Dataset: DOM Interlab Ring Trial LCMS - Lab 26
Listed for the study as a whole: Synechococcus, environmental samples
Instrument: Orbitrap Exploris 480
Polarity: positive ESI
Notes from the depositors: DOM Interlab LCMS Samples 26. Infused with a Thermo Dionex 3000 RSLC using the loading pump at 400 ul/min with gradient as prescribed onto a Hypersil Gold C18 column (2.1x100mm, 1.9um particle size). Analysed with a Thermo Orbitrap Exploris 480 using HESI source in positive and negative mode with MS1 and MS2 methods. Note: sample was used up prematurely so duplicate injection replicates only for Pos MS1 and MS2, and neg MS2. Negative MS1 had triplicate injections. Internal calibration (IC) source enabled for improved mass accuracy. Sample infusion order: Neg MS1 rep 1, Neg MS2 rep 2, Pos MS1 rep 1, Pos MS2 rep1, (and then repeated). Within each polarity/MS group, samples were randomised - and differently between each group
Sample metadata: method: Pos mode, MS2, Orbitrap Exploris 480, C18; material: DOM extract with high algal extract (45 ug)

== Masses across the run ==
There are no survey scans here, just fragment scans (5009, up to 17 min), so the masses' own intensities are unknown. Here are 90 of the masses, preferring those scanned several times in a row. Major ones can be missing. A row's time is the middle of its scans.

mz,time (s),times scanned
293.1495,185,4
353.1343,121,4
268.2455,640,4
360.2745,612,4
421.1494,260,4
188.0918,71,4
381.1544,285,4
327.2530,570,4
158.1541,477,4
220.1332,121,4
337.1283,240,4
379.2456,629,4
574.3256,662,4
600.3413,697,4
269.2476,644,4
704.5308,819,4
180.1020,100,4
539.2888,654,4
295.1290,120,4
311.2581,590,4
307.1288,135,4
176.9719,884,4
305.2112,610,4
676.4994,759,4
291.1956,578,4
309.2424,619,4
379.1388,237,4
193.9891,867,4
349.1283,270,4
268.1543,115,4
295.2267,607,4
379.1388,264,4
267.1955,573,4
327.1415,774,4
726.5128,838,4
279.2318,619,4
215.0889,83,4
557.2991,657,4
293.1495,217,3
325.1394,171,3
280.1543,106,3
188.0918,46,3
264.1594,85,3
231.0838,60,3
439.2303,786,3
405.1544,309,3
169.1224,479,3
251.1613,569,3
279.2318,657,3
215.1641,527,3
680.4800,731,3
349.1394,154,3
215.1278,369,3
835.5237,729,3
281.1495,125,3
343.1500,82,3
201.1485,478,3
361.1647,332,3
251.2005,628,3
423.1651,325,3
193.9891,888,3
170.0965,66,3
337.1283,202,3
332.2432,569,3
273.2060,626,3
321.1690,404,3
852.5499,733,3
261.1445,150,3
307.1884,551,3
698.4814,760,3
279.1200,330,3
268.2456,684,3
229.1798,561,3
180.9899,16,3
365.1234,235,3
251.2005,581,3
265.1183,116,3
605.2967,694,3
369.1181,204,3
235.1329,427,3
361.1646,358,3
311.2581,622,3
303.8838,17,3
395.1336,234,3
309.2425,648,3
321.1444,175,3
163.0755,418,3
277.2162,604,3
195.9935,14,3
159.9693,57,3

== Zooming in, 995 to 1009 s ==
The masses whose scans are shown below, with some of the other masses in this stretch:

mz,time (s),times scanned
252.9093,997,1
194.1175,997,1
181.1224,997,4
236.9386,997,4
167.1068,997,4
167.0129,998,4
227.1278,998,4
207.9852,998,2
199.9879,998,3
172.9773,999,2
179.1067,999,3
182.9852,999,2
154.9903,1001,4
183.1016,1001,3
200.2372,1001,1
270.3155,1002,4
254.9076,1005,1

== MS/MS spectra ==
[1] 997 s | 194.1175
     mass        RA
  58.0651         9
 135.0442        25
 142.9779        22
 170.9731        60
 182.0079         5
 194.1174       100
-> C11H16NO2+; most likely C11H15NO2 as [M+H]+. No structure assigned.

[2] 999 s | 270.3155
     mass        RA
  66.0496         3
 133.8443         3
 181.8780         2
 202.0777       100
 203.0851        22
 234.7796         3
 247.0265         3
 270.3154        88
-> Ion formula probably C18H40N+. Some main peaks are unassigned, so the spectrum may be mixed.

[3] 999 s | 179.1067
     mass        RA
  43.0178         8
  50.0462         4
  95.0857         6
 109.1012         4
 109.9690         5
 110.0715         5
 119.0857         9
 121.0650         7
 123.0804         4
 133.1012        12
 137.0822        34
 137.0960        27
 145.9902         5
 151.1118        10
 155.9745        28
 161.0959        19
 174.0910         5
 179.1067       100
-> Ion formula C11H15O2+; adduct and structure open. (p = 0.99).
Annotated peaks: 43.0178 = C2H3O+ loss of C9H12O | 95.0857 = C7H11+ loss of C4H4O2 | 109.1012 = C8H13+ loss of C3H2O2 | 119.0857 = C9H11+ loss of C2H4O2 | 121.0650 = C8H9O+ loss of C3H6O | 133.1012 = C10H13+ loss of CH2O2 | 137.0960 = C9H13O+ loss of C2H2O | 151.1118 = C10H15O+ loss of CO | 161.0959 = C11H13O+ loss of H2O | 179.1067 = C11H15O2+ (precursor)

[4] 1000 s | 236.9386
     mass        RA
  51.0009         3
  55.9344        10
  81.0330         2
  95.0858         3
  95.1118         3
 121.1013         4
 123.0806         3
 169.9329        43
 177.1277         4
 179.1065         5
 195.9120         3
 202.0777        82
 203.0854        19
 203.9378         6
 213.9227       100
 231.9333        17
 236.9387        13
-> Likely inorganic or metal-containing ion. (p = 0.80)

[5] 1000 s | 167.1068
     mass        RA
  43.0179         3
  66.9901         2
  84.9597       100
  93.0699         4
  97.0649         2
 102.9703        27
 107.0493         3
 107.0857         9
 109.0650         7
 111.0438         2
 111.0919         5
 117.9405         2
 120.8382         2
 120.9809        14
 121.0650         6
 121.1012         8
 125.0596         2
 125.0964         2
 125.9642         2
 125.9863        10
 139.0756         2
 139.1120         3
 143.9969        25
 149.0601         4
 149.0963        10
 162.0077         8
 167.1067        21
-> Ion formula probably C10H15O2+. Some main peaks are unassigned, so the spectrum may be mixed.

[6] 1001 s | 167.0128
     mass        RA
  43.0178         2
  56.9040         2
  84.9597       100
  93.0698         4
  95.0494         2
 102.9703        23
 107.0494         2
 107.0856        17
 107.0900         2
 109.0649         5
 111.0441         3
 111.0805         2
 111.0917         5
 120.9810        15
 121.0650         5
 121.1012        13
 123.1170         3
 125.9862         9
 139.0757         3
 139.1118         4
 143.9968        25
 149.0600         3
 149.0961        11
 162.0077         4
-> Likely calcium adduct ion: CaC5H7N2O2+. (p = 0.54)

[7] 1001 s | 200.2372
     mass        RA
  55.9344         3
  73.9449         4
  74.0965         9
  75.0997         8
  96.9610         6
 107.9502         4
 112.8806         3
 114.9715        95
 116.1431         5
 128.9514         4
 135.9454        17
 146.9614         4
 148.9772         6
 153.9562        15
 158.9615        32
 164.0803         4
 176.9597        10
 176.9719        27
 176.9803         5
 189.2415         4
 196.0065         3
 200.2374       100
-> Ion formula probably C13H30N+. The call may need more than this one scan. Some main peaks are unassigned, so the spectrum may be mixed.

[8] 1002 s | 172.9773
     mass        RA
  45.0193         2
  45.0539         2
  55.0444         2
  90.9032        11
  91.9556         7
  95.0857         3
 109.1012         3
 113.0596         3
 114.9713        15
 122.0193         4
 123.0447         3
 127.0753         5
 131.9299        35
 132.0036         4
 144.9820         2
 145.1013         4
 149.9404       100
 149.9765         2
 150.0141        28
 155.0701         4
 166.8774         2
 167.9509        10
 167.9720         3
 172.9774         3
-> Likely inorganic or metal-containing ion. (p = 0.80)

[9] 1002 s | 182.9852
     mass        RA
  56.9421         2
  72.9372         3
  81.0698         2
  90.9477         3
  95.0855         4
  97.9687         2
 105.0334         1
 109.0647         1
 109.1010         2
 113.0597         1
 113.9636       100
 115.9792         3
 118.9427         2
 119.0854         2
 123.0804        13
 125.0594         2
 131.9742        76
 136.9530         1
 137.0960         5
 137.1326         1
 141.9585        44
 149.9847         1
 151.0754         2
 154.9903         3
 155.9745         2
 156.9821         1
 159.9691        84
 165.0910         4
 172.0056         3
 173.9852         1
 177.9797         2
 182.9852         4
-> Likely inorganic or metal-containing ion. (p = 0.80)

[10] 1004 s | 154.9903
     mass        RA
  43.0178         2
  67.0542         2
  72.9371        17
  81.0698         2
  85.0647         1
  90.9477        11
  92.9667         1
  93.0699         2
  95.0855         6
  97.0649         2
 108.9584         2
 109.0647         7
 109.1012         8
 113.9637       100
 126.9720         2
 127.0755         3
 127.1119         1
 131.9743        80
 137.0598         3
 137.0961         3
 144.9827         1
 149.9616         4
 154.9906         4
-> Likely inorganic or metal-containing ion. (p = 0.80)

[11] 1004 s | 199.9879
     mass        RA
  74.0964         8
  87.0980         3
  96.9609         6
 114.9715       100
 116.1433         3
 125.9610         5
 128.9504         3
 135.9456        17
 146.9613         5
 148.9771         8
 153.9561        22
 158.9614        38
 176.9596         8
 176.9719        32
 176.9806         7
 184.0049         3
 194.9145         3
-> Likely inorganic or metal-containing ion. (p = 0.80)

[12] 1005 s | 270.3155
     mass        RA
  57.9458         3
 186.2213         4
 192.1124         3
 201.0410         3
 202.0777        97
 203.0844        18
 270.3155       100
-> Ion formula probably C18H40N+. A better scan would help confirm this. Some main peaks are unassigned, so the spectrum may be mixed.

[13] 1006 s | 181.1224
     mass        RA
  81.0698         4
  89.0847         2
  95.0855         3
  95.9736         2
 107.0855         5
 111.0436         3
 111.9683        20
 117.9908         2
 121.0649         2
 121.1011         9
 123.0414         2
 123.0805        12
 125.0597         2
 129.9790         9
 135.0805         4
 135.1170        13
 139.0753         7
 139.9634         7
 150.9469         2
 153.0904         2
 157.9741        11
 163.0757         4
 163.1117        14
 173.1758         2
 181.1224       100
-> Ion formula C11H17O2+; adduct and structure open. (p = 1.00).
Annotated peaks: 81.0698 = C6H9+ loss of C5H8O2 | 95.0855 = C7H11+ loss of C4H6O2 | 107.0855 = C8H11+ loss of C3H6O2 | 111.0436 = C6H7O2+ loss of C5H10 | 121.0649 = C8H9O+ loss of C3H8O | 125.0597 = C7H9O2+ loss of C4H8 | 135.0805 = C9H11O+ loss of C2H6O | 135.1170 = C10H15+ loss of CH2O2 | 139.0753 = C8H11O2+ loss of C3H6 | 153.0904 = C9H13O2+ loss of C2H4 | 163.1117 = C11H15O+ loss of H2O | 181.1224 = C11H17O2+ (precursor)
Candidates for C11H16O2 [M+H]+, with the chance of each: Dihydroactinidiolide, CC1(C)CCCC2(C)OC(=O)C=C12, p=0.34 | not listed, p=0.66

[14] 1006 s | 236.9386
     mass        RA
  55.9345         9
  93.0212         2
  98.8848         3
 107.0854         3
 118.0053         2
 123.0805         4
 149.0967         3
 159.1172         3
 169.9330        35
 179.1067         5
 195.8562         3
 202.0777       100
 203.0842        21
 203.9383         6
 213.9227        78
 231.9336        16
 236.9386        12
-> Likely inorganic or metal-containing ion. (p = 0.80)

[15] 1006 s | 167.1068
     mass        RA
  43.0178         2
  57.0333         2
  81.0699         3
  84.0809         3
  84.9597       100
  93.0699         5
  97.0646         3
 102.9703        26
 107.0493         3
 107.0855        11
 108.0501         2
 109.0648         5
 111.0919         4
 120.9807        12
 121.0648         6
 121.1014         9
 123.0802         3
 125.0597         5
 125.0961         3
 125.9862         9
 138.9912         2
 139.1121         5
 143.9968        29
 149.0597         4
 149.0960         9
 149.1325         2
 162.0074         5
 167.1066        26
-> Ion formula probably C10H15O2+. Some main peaks are unassigned, so the spectrum may be mixed.

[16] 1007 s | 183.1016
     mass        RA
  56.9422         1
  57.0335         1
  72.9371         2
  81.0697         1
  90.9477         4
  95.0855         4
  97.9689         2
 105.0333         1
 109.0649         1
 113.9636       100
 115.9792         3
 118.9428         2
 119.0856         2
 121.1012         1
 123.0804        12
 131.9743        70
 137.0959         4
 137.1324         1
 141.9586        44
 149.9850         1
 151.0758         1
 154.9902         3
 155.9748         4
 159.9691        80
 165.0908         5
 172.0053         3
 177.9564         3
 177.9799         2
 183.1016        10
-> Likely inorganic or metal-containing ion. A better scan would help confirm this. (p = 0.78)

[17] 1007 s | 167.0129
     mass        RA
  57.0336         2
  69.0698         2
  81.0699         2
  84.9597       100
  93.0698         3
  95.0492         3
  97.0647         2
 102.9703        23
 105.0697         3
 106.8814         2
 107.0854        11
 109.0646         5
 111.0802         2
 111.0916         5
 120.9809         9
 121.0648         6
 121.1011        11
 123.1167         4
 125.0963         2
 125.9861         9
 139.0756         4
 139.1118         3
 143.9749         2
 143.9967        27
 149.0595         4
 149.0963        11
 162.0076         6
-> Likely calcium adduct ion: CaC5H7N2O2+. (p = 0.54)

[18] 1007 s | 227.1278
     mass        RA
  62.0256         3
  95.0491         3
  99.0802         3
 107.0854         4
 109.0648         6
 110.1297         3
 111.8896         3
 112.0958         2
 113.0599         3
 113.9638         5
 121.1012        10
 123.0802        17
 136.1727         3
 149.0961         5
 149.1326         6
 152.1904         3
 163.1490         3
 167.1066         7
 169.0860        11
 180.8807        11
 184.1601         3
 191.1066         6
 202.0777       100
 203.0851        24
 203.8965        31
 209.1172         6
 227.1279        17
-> C12H19O4+; most likely C12H18O4 as [M+H]+. No structure assigned. Some main peaks are unassigned, so the spectrum may be mixed.

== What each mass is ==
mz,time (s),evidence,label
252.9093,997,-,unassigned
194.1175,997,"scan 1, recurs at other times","probably C11H15NO2 [M+H]+ (perhaps background, or a peak's tail)"
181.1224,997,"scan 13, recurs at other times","C11H17O2+ (perhaps background, or a peak's tail)"
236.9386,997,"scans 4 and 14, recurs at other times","probably an inorganic or metal-containing ion (perhaps background, or a peak's tail)"
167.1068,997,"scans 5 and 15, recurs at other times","tentatively C10H15O2+ (the spectrum may be mixed) (perhaps background, or a peak's tail)"
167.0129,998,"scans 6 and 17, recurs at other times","probably a calcium adduct ion (perhaps background, or a peak's tail)"
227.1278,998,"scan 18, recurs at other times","probably C12H18O4 [M+H]+ (the spectrum may be mixed) (perhaps background, or a peak's tail)"
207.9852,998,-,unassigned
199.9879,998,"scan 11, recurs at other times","probably an inorganic or metal-containing ion (perhaps background, or a peak's tail)"
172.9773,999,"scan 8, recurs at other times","probably an inorganic or metal-containing ion (perhaps background, or a peak's tail)"
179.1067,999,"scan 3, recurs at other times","C11H15O2+ (perhaps background, or a peak's tail)"
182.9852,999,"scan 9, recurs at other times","probably an inorganic or metal-containing ion (perhaps background, or a peak's tail)"
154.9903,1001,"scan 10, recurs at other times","probably an inorganic or metal-containing ion (perhaps background, or a peak's tail)"
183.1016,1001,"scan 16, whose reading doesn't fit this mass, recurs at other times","unassigned (perhaps background, or a peak's tail)"
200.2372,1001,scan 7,tentatively C13H30N+ (the spectrum may be mixed)
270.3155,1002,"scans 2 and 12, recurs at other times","tentatively C18H40N+ (the spectrum may be mixed) (perhaps background, or a peak's tail)"
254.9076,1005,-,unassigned